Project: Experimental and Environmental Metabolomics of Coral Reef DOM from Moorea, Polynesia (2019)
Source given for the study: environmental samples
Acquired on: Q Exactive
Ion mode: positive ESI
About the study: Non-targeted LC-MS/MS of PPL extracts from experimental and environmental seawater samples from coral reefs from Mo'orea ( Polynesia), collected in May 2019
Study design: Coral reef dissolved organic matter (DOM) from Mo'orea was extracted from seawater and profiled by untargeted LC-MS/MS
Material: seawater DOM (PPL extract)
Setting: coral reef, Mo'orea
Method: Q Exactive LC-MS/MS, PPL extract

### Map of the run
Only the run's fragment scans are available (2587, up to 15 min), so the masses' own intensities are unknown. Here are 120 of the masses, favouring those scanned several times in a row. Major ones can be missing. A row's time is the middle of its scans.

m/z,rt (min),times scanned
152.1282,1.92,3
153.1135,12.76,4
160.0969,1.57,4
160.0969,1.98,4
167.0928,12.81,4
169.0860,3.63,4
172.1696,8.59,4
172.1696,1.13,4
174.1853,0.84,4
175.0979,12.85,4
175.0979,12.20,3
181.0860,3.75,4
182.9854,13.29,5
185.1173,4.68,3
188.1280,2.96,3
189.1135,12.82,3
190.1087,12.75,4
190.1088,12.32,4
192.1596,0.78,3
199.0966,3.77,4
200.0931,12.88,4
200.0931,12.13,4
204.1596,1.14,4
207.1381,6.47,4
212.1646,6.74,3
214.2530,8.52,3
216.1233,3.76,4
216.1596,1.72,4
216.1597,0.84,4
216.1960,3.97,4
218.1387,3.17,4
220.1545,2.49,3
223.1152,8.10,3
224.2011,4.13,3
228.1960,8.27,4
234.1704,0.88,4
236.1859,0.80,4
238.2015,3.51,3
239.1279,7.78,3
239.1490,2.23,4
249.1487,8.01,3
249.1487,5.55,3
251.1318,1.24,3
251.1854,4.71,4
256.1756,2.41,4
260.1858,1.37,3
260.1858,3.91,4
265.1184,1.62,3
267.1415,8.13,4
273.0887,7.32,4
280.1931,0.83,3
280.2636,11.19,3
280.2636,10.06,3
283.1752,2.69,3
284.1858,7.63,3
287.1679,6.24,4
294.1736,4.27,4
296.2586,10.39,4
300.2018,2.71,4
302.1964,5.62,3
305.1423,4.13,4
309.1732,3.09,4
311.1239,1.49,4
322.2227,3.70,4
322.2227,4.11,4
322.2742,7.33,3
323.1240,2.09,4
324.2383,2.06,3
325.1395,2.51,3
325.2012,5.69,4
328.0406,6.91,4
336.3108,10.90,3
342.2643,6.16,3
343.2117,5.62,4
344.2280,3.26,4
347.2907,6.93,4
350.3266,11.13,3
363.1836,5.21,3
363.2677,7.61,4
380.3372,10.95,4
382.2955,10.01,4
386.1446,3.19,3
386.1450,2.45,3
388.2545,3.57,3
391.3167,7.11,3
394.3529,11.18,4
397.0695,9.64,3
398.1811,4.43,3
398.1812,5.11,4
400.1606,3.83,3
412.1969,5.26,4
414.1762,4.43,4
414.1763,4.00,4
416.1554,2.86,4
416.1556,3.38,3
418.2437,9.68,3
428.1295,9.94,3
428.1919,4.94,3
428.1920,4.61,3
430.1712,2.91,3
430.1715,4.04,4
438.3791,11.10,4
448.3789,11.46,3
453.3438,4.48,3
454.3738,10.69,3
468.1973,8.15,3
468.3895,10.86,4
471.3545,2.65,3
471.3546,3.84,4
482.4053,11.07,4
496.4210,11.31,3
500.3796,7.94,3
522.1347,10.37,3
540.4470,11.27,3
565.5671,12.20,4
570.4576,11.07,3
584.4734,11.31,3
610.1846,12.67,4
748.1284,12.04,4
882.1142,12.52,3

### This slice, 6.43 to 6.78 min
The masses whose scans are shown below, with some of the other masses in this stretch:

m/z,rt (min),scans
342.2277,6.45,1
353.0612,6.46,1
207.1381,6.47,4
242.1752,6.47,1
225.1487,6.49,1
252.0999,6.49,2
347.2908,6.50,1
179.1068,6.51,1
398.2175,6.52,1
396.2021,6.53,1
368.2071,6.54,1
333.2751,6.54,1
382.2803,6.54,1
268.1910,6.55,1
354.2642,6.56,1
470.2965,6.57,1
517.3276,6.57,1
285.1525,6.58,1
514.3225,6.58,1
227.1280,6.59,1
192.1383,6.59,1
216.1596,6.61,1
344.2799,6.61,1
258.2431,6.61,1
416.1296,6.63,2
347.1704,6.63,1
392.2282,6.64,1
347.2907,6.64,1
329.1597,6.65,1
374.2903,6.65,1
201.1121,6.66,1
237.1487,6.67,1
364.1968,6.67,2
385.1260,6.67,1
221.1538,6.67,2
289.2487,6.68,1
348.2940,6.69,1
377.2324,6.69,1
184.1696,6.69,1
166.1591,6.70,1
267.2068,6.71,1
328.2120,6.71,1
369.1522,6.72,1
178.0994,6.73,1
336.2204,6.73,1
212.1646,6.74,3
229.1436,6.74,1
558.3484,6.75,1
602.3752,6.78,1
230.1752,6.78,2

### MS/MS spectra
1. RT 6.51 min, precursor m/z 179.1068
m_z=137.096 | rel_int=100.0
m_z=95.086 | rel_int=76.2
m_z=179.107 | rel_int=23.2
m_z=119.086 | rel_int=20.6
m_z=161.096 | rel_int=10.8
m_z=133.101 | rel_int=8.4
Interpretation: Composition C11H15O2+; not identified further.
Peak formulas, by exact mass: m/z 95.086 C7H11+; m/z 119.086 C9H11+; m/z 133.101 C10H13+; m/z 137.096 C9H13O+; m/z 161.096 C11H13O+; m/z 179.107 precursor

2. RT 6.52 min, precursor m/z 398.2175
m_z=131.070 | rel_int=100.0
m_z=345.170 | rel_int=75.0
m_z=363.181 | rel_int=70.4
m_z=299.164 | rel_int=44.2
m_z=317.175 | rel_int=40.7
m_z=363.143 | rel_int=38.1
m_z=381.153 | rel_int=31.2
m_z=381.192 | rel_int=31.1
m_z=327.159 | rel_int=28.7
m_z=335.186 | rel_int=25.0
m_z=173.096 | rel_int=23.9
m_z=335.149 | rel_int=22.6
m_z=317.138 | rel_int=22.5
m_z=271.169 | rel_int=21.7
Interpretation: Ion C20H32NO7+, likely [M+NH4]+ of C20H28O7; structure open.
Peak formulas, by exact mass: m/z 131.070 C6H11O3+; m/z 173.096 C12H13O+; m/z 271.169 C18H23O2+; m/z 299.164 C19H23O3+; m/z 317.138 C18H21O5+; m/z 317.175 C19H25O4+; m/z 327.159 C20H23O4+; m/z 335.149 C18H23O6+; m/z 335.186 C19H27O5+; m/z 345.170 C20H25O5+; m/z 363.181 C20H27O6+; m/z 381.192 C20H29O7+

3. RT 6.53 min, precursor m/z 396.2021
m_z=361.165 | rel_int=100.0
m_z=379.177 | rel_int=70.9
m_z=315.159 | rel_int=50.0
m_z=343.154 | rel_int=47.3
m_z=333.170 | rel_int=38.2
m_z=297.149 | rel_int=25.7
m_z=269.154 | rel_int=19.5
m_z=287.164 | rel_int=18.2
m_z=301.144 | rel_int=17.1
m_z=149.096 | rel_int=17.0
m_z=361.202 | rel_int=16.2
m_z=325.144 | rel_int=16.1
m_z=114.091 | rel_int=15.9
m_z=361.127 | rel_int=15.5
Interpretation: Ion C20H30NO7+, likely [M+NH4]+ of C20H26O7; structure open.
Peak formulas, by exact mass: m/z 149.096 C10H13O+; m/z 269.154 C18H21O2+; m/z 287.164 C18H23O3+; m/z 297.149 C19H21O3+; m/z 301.144 C18H21O4+; m/z 315.159 C19H23O4+; m/z 325.144 C20H21O4+; m/z 333.170 C19H25O5+; m/z 343.154 C20H23O5+; m/z 361.165 C20H25O6+

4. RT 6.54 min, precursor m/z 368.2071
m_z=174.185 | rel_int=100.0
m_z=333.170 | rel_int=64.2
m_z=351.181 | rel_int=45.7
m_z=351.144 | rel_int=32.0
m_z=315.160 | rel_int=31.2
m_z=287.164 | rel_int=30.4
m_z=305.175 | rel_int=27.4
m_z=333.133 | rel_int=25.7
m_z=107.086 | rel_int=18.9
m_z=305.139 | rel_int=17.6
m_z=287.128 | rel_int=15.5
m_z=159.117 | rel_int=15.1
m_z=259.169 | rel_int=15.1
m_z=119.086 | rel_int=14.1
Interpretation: Composition C19H30NO6+; not identified further.
Peak formulas, by exact mass: m/z 107.086 C8H11+; m/z 119.086 C9H11+; m/z 159.117 C12H15+; m/z 174.185 C10H24NO+; m/z 259.169 C17H23O2+; m/z 287.128 C17H19O4+; m/z 287.164 C18H23O3+; m/z 305.139 C17H21O5+; m/z 305.175 C18H25O4+; m/z 315.160 C19H23O4+; m/z 333.170 C19H25O5+; m/z 351.181 C19H27O6+

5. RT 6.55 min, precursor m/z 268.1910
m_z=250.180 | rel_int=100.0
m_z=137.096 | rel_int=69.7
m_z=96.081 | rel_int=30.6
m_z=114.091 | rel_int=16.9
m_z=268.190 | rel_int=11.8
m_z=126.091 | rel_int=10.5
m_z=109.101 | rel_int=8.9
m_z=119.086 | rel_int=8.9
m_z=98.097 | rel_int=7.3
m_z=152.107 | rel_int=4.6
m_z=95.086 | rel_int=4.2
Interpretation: Composition C15H26NO3+; not identified further.
Ranked candidates for C15H25NO3 [M+H]+: 2-[1-[(2-oxoazepan-1-yl)methyl]cyclohexyl]acetic acid, O=C(O)CC1(CN2CCCCCC2=O)CCCCC1 0.15; other 0.85
Peak formulas, by exact mass: m/z 95.086 C7H11+; m/z 96.081 C6H10N+; m/z 98.097 C6H12N+; m/z 109.101 C8H13+; m/z 114.091 C6H12NO+; m/z 119.086 C9H11+; m/z 126.091 C7H12NO+; m/z 137.096 C9H13O+; m/z 152.107 C9H14NO+; m/z 250.180 C15H24NO2+; m/z 268.190 precursor

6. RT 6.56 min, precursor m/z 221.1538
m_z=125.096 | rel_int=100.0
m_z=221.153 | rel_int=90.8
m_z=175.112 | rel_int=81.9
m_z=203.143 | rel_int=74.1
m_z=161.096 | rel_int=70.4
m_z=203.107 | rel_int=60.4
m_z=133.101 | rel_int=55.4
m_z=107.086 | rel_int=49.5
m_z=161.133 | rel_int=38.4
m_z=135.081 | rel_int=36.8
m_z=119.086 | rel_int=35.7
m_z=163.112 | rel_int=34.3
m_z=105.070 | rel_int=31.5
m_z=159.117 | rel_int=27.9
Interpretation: Composition C14H21O2+; not identified further.
Peak formulas, by exact mass: m/z 105.070 C8H9+; m/z 107.086 C8H11+; m/z 119.086 C9H11+; m/z 125.096 C8H13O+; m/z 133.101 C10H13+; m/z 135.081 C9H11O+; m/z 159.117 C12H15+; m/z 161.096 C11H13O+; m/z 161.133 C12H17+; m/z 163.112 C11H15O+; m/z 175.112 C12H15O+; m/z 203.143 C14H19O+; m/z 221.153 precursor

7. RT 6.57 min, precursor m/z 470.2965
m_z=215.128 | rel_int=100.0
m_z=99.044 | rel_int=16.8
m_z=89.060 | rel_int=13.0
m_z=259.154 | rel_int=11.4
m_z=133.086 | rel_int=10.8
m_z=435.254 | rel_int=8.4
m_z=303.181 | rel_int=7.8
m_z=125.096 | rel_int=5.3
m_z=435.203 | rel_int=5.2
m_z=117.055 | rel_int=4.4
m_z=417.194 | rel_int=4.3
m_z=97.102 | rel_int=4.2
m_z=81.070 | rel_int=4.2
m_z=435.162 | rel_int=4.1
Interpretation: Ion C21H44NO10+, likely [M+NH4]+ of C21H40O10; structure open.
Peak formulas, by exact mass: m/z 81.070 C6H9+; m/z 89.060 C4H9O2+; m/z 97.102 C7H13+; m/z 99.044 C5H7O2+; m/z 117.055 C5H9O3+; m/z 125.096 C8H13O+; m/z 133.086 C6H13O3+; m/z 215.128 C11H19O4+

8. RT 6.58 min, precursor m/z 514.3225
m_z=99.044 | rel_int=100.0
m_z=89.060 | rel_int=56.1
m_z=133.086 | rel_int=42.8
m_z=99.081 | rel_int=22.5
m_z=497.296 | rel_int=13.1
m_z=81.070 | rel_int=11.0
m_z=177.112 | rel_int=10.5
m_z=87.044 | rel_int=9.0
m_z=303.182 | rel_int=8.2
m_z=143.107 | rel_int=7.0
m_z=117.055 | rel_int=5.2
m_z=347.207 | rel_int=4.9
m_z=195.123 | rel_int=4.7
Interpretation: Ion C23H48NO11+, likely [M+NH4]+ of C23H44O11; structure open.
Peak formulas, by exact mass: m/z 81.070 C6H9+; m/z 87.044 C4H7O2+; m/z 89.060 C4H9O2+; m/z 99.044 C5H7O2+; m/z 99.081 C6H11O+; m/z 117.055 C5H9O3+; m/z 133.086 C6H13O3+; m/z 143.107 C8H15O2+; m/z 177.112 C8H17O4+; m/z 195.123 C8H19O5+; m/z 497.296 C23H45O11+

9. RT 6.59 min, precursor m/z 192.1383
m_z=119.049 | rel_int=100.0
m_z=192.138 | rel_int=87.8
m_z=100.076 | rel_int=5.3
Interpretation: Composition C12H18NO+; not identified further. Likely class: Benzene and substituted derivatives.
Peak formulas, by exact mass: m/z 100.076 C5H10NO+; m/z 119.049 C8H7O+; m/z 192.138 precursor

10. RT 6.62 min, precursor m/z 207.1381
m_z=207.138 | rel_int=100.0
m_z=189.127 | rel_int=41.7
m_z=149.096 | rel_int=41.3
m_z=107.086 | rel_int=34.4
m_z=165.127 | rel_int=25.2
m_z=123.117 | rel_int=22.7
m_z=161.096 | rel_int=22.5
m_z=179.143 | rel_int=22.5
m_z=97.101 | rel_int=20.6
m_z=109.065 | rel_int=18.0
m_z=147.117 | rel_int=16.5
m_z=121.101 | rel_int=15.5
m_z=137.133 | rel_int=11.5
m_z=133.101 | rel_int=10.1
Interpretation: Composition C13H19O2+; not identified further.
Peak formulas, by exact mass: m/z 97.101 C7H13+; m/z 107.086 C8H11+; m/z 109.065 C7H9O+; m/z 121.101 C9H13+; m/z 123.117 C9H15+; m/z 133.101 C10H13+; m/z 137.133 C10H17+; m/z 147.117 C11H15+; m/z 149.096 C10H13O+; m/z 161.096 C11H13O+; m/z 165.127 C11H17O+; m/z 179.143 C12H19O+; m/z 189.127 C13H17O+; m/z 207.138 precursor

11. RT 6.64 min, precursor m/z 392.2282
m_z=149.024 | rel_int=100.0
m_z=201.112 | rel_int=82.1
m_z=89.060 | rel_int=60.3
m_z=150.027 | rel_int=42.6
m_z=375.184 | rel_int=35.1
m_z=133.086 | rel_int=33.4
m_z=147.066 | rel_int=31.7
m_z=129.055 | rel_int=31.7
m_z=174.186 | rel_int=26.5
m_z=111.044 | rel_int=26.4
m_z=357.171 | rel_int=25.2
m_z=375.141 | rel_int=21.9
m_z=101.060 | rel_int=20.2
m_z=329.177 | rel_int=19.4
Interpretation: Composition C18H34NO8+; not identified further.
Peak formulas, by exact mass: m/z 89.060 C4H9O2+; m/z 101.060 C5H9O2+; m/z 111.044 C6H7O2+; m/z 129.055 C6H9O3+; m/z 133.086 C6H13O3+; m/z 147.066 C6H11O4+; m/z 149.024 C8H5O3+; m/z 174.186 C10H24NO+; m/z 201.112 C10H17O4+

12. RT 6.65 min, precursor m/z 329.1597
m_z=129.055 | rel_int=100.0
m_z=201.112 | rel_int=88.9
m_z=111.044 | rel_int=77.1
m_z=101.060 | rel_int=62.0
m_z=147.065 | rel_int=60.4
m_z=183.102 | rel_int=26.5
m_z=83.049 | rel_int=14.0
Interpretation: Composition C16H25O7+; not identified further.
Ranked candidates for C16H26O8 [M+H-H2O]+: 6-[4-(5-carboxypentanoyloxy)butoxy]-6-oxohexanoic acid, O=C(O)CCCCC(=O)OCCCCOC(=O)CCCCC(=O)O 0.17; 6-[3-(5-carboxypentanoyloxy)butoxy]-6-oxohexanoic acid, CC(CCOC(=O)CCCCC(=O)O)OC(=O)CCCCC(=O)O 0.12; CC(COC(=O)CCCCC(=O)O)COC(=O)CCCCC(=O)O 0.12; other 0.59
Peak formulas, by exact mass: m/z 83.049 C5H7O+; m/z 101.060 C5H9O2+; m/z 111.044 C6H7O2+; m/z 129.055 C6H9O3+; m/z 147.065 C6H11O4+; m/z 183.102 C10H15O3+; m/z 201.112 C10H17O4+

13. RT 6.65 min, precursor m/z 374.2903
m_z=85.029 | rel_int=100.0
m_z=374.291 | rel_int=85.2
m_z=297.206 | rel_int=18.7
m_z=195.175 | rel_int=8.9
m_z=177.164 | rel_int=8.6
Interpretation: Level 3: CAR 13:0;O | C20H39NO5 | [M+H]+.
Peak formulas, by exact mass: m/z 85.029 C4H5O2+; m/z 177.164 C13H21+; m/z 195.175 C13H23O+; m/z 297.206 C17H29O4+; m/z 374.291 precursor

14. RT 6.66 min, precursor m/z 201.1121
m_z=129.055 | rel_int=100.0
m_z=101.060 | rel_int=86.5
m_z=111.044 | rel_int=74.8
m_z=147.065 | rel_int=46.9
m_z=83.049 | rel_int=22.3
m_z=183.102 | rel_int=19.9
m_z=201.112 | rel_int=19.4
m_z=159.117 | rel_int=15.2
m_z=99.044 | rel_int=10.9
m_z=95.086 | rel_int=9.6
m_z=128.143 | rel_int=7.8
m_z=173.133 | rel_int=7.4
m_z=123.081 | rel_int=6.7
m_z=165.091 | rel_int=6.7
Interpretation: Composition C10H17O4+; not identified further.
Peak formulas, by exact mass: m/z 83.049 C5H7O+; m/z 95.086 C7H11+; m/z 99.044 C5H7O2+; m/z 101.060 C5H9O2+; m/z 111.044 C6H7O2+; m/z 123.081 C8H11O+; m/z 129.055 C6H9O3+; m/z 147.065 C6H11O4+; m/z 165.091 C10H13O2+; m/z 183.102 C10H15O3+; m/z 201.112 precursor

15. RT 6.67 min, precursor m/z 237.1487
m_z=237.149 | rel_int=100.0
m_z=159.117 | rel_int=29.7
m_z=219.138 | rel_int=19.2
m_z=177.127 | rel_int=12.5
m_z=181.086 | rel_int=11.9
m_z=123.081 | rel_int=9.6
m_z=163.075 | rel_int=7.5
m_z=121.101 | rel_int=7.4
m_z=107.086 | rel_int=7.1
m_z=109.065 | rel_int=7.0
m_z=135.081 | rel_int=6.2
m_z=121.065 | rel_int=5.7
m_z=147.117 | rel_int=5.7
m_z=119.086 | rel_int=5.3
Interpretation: Ion C14H21O3+, likely [M+H]+ of C14H20O3; structure open.
Peak formulas, by exact mass: m/z 107.086 C8H11+; m/z 109.065 C7H9O+; m/z 119.086 C9H11+; m/z 121.065 C8H9O+; m/z 121.101 C9H13+; m/z 123.081 C8H11O+; m/z 135.081 C9H11O+; m/z 147.117 C11H15+; m/z 159.117 C12H15+; m/z 163.075 C10H11O2+; m/z 177.127 C12H17O+; m/z 181.086 C10H13O3+; m/z 219.138 C14H19O2+; m/z 237.149 precursor

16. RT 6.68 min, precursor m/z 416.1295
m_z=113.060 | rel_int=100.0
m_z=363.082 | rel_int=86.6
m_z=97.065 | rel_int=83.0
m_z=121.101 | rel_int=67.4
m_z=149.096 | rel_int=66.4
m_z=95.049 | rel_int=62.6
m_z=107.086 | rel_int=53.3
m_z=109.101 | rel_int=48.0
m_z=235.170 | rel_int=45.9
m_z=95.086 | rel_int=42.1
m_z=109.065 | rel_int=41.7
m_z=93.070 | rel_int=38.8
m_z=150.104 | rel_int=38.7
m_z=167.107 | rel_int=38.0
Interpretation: By mass alone: 167.107 C10H15O2+, 149.096 C10H13O+, 121.101 C9H13+, 113.060 C6H9O2+, 109.101 C8H13+, 109.065 C7H9O+, 107.086 C8H11+, 97.065 C6H9O+, 95.086 C7H11+, 95.049 C6H7O+, 93.070 C7H9+. Ranked ion formulas (unconfirmed): C12H28NNaO11P+, score 0.11. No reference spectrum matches.

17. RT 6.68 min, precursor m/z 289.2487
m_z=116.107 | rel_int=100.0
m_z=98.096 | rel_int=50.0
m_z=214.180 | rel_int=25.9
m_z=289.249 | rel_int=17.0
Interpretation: Ion C15H33N2O3+, likely [M+H]+ of C15H32N2O3; structure open.
Peak formulas, by exact mass: m/z 98.096 C6H12N+; m/z 116.107 C6H14NO+; m/z 214.180 C12H24NO2+; m/z 289.249 precursor

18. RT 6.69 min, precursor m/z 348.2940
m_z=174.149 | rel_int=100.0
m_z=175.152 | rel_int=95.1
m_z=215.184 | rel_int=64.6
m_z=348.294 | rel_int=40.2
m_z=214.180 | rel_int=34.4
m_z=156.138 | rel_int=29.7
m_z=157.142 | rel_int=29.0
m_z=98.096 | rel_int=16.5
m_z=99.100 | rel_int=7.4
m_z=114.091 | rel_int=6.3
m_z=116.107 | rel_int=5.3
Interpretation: Composition C18H39N2O4+; not identified further. What was isolated is the M+1 isotope of that ion.

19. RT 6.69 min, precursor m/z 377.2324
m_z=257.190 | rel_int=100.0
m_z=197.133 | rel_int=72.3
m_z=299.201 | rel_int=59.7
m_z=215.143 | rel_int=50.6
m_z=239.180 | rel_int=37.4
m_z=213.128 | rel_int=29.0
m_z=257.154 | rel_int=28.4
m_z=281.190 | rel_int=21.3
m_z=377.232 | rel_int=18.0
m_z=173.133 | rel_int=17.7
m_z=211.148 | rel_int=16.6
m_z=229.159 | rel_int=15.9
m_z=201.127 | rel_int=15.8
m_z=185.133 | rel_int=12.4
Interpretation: Composition C22H33O5+; not identified further.
Peak formulas, by exact mass: m/z 173.133 C13H17+; m/z 185.133 C14H17+; m/z 197.133 C15H17+; m/z 201.127 C14H17O+; m/z 211.148 C16H19+; m/z 213.128 C15H17O+; m/z 215.143 C15H19O+; m/z 229.159 C16H21O+; m/z 239.180 C18H23+; m/z 257.154 C17H21O2+; m/z 257.190 C18H25O+; m/z 281.190 C20H25O+; m/z 299.201 C20H27O2+; m/z 377.232 precursor

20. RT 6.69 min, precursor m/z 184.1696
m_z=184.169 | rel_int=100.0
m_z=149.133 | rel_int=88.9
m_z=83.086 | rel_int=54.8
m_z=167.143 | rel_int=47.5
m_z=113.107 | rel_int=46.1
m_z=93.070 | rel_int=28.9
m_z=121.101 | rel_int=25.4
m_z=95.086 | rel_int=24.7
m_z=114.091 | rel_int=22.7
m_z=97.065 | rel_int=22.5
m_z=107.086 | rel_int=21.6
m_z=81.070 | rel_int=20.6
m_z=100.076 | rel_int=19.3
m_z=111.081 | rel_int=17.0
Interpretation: Composition C11H22NO+; not identified further.
Peak formulas, by exact mass: m/z 81.070 C6H9+; m/z 83.086 C6H11+; m/z 93.070 C7H9+; m/z 95.086 C7H11+; m/z 97.065 C6H9O+; m/z 100.076 C5H10NO+; m/z 107.086 C8H11+; m/z 111.081 C7H11O+; m/z 114.091 C6H12NO+; m/z 121.101 C9H13+; m/z 149.133 C11H17+; m/z 167.143 C11H19O+; m/z 184.169 precursor

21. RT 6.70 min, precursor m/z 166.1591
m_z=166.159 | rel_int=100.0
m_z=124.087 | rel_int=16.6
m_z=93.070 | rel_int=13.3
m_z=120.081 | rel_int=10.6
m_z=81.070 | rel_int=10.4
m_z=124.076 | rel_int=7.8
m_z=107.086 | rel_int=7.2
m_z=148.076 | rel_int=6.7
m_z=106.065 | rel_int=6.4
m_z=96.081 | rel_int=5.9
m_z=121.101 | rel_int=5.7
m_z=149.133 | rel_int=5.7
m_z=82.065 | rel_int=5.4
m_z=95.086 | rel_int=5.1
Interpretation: Composition C11H20N+; not identified further. Possibly formed in the source.

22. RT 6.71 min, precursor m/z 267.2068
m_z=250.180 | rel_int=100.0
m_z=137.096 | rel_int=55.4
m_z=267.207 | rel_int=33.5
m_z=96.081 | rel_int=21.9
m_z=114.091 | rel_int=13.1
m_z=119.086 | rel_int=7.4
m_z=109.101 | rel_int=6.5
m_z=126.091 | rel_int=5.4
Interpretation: Composition C15H27N2O2+; not identified further.
Peak formulas, by exact mass: m/z 96.081 C6H10N+; m/z 109.101 C8H13+; m/z 114.091 C6H12NO+; m/z 119.086 C9H11+; m/z 126.091 C7H12NO+; m/z 137.096 C9H13O+; m/z 250.180 C15H24NO2+; m/z 267.207 precursor

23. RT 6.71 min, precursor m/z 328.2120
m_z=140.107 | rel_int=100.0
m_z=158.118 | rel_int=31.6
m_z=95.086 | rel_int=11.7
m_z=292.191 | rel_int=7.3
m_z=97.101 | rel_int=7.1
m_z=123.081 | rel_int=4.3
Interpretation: Composition C17H30NO5+; not identified further.
Peak formulas, by exact mass: m/z 95.086 C7H11+; m/z 97.101 C7H13+; m/z 123.081 C8H11O+; m/z 140.107 C8H14NO+; m/z 158.118 C8H16NO2+; m/z 292.191 C17H26NO3+

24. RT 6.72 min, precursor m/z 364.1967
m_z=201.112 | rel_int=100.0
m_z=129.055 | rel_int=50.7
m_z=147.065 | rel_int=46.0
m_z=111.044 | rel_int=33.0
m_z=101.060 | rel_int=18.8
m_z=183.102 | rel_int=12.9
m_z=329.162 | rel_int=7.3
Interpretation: Tentatively 6-[4-(5-carboxypentanoyloxy)butoxy]-6-oxohexanoic acid, O=C(O)CCCCC(=O)OCCCCOC(=O)CCCCC(=O)O or a related isomer (C16H26O8, [M+NH4]+).
Ranked candidates for C16H26O8 [M+NH4]+: 6-[4-(5-carboxypentanoyloxy)butoxy]-6-oxohexanoic acid, O=C(O)CCCCC(=O)OCCCCOC(=O)CCCCC(=O)O 0.41; 6-[3-(5-carboxypentanoyloxy)butoxy]-6-oxohexanoic acid, CC(CCOC(=O)CCCCC(=O)O)OC(=O)CCCCC(=O)O 0.15; other 0.44
Peak formulas, by exact mass: m/z 101.060 C5H9O2+; m/z 111.044 C6H7O2+; m/z 129.055 C6H9O3+; m/z 147.065 C6H11O4+; m/z 183.102 C10H15O3+; m/z 201.112 C10H17O4+

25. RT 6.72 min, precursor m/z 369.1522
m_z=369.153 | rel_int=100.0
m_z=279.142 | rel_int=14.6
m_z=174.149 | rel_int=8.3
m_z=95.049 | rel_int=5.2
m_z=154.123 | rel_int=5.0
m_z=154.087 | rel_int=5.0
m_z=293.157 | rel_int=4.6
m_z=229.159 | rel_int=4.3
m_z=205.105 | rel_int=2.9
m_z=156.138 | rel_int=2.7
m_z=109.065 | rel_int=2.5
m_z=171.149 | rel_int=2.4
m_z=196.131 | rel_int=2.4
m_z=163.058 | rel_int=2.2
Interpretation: Comes out with scan 24, and together they fit one molecule, C16H26O8, as [M+NH4]+ there and [M+Na]+ here. That would make the ion C16H26NaO8+.

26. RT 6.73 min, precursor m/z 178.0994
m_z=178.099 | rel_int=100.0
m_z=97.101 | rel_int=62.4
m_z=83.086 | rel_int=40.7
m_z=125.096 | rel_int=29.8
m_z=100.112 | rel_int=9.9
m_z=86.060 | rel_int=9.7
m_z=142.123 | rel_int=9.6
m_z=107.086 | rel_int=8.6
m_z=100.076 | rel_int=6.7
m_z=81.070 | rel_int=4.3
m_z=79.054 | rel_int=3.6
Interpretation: [M+H]+ of C8H16ClNO; best candidate, uncertain: 8-chlorooctanamide, NC(=O)CCCCCCCCl.
Ranked candidates for C8H16ClNO [M+H]+: 8-chlorooctanamide, NC(=O)CCCCCCCCl 0.64; other 0.36
Peak formulas, by exact mass: m/z 79.054 C6H7+; m/z 81.070 C6H9+; m/z 83.086 C6H11+; m/z 86.060 C4H8NO+; m/z 97.101 C7H13+; m/z 100.076 C5H10NO+; m/z 100.112 C6H14N+; m/z 142.123 C8H16NO+; m/z 178.099 precursor

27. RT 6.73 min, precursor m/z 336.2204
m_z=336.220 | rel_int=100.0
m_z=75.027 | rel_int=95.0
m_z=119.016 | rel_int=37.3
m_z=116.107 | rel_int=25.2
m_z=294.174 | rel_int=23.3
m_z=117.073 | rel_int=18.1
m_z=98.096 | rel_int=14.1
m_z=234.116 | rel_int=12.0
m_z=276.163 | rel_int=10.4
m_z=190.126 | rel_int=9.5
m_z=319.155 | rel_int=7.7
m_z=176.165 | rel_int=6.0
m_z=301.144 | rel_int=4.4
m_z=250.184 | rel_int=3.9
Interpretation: Tentative composition C16H34NO4S+.
Peak formulas, by exact mass: m/z 75.027 C3H7S+; m/z 98.096 C6H12N+; m/z 116.107 C6H14NO+; m/z 117.073 C6H13S+; m/z 119.016 C4H7O2S+; m/z 176.165 C9H22NO2+; m/z 190.126 C9H20NOS+; m/z 234.116 C10H20NO3S+; m/z 250.184 C12H28NO2S+; m/z 276.163 C13H26NO3S+; m/z 294.174 C13H28NO4S+; m/z 336.220 precursor

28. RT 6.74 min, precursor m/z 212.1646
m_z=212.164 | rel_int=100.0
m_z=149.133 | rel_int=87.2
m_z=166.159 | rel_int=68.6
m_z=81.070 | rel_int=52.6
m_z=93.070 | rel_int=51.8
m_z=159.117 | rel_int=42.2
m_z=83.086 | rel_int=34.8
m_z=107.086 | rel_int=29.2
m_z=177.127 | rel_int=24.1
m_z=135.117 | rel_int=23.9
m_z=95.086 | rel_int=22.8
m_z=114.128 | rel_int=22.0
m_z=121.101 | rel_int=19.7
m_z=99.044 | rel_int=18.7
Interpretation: Composition C12H22NO2+; not identified further.
Peak formulas, by exact mass: m/z 81.070 C6H9+; m/z 83.086 C6H11+; m/z 93.070 C7H9+; m/z 95.086 C7H11+; m/z 99.044 C5H7O2+; m/z 107.086 C8H11+; m/z 114.128 C7H16N+; m/z 121.101 C9H13+; m/z 135.117 C10H15+; m/z 149.133 C11H17+; m/z 159.117 C12H15+; m/z 166.159 C11H20N+; m/z 177.127 C12H17O+; m/z 212.164 precursor

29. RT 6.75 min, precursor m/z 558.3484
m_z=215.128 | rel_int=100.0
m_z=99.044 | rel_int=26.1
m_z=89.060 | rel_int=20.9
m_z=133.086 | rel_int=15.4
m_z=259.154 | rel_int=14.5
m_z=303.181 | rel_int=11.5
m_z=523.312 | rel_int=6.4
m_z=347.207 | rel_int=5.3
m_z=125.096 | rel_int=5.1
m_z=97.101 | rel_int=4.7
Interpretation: Ion C25H52NO12+, likely [M+NH4]+ of C25H48O12; structure open.
Ranked candidates for C25H48O12 [M+NH4]+: O=C(O)CCCCCCCC(=O)OCCOCCOCCOCCOCCOCCOCCOCCO (in silico) 0.13; O=C(CCCCCCCC(=O)OCCOCCOCCOCCO)OCCOCCOCCOCCO (in silico) 0.09; other 0.78
Peak formulas, by exact mass: m/z 89.060 C4H9O2+; m/z 97.101 C7H13+; m/z 99.044 C5H7O2+; m/z 125.096 C8H13O+; m/z 133.086 C6H13O3+; m/z 215.128 C11H19O4+; m/z 259.154 C13H23O5+; m/z 303.181 C15H27O6+; m/z 523.312 C25H47O11+

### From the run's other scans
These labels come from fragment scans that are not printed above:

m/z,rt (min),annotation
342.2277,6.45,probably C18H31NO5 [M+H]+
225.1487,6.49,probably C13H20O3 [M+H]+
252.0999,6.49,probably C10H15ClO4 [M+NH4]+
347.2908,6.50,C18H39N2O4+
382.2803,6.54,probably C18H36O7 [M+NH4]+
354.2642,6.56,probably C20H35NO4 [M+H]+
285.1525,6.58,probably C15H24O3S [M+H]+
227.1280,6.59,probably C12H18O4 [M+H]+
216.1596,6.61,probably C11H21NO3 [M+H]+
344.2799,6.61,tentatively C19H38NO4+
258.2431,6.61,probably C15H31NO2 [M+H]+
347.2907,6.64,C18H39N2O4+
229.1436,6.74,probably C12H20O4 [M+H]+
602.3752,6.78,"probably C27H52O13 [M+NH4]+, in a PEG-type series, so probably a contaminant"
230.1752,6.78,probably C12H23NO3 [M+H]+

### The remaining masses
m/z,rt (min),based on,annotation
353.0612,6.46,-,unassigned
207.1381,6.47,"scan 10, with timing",probably [M+H-H2O]+ of the molecule that gives 225.1487 (C13H20O3)
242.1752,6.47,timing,probably [M+NH4]+ of the molecule that gives 225.1487 (C13H20O3)
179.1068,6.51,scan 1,C11H15O2+
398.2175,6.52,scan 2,probably C20H28O7 [M+NH4]+
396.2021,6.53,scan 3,probably C20H26O7 [M+NH4]+
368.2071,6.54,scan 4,C19H30NO6+
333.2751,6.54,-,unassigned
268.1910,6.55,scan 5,C15H26NO3+
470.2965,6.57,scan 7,"probably C21H40O10 [M+NH4]+, in a PEG-type series, so probably a contaminant"
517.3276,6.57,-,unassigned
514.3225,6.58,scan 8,"probably C23H44O11 [M+NH4]+, in a PEG-type series, so probably a contaminant"
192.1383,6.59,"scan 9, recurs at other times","C12H18NO+ (perhaps background, or a peak's tail)"
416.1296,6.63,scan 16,unassigned
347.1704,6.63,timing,"probably [M+H]+ of the molecule that gives 364.1968 (C16H26O8), usually a lab contaminant"
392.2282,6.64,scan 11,C18H34NO8+
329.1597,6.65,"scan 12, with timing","probably [M+H-H2O]+ of the molecule that gives 364.1968 (C16H26O8), usually a lab contaminant"
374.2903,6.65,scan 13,"CAR 13:0;O, C20H39NO5 [M+H]+"
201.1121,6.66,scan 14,C10H17O4+
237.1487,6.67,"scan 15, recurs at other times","probably C14H20O3 [M+H]+ (perhaps background, or a peak's tail)"
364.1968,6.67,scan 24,"tentatively 6-[4-(5-carboxypentanoyloxy)butoxy]-6-oxohexanoic acid or an isomer, C16H26O8 [M+NH4]+, usually a lab contaminant"
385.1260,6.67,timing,"probably [M+K]+ of the molecule that gives 364.1968 (C16H26O8), usually a lab contaminant"
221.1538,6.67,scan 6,C14H21O2+
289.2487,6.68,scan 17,probably C15H32N2O3 [M+H]+
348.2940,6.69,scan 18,perhaps an isotope peak of C18H39N2O4+
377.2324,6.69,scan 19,C22H33O5+
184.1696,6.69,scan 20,C11H22NO+
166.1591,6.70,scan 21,probably C11H20N+
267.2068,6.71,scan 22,C15H27N2O2+
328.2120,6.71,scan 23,C17H30NO5+
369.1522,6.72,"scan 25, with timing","probably [M+Na]+ of the molecule that gives 364.1968 (C16H26O8), usually a lab contaminant"
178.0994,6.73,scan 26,"tentatively 8-chlorooctanamide, C8H16ClNO [M+H]+"
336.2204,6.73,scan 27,tentatively C16H34NO4S+
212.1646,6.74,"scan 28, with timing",probably [M+H-H2O]+ of the molecule that gives 230.1752 (C12H23NO3)
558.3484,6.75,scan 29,"probably C25H48O12 [M+NH4]+, in a PEG-type series, so probably a contaminant"

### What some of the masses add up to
- At 6.49 min, 3 masses probably come from one molecule, C13H20O3: 225.1487 [M+H]+, 242.1752 [M+NH4]+ and 207.1381 [M+H-H2O]+.
- At 6.67 min, 5 masses probably come from one molecule, tentatively 6-[4-(5-carboxypentanoyloxy)butoxy]-6-oxohexanoic acid or an isomer (C16H26O8), usually a lab contaminant: 364.1968 [M+NH4]+, 347.1704 [M+H]+, 369.1522 [M+Na]+, 385.1260 [M+K]+ and 329.1597 [M+H-H2O]+.
- At 6.78 min, 2 masses probably come from one molecule, C12H23NO3: 230.1752 [M+H]+ and 212.1646 [M+H-H2O]+.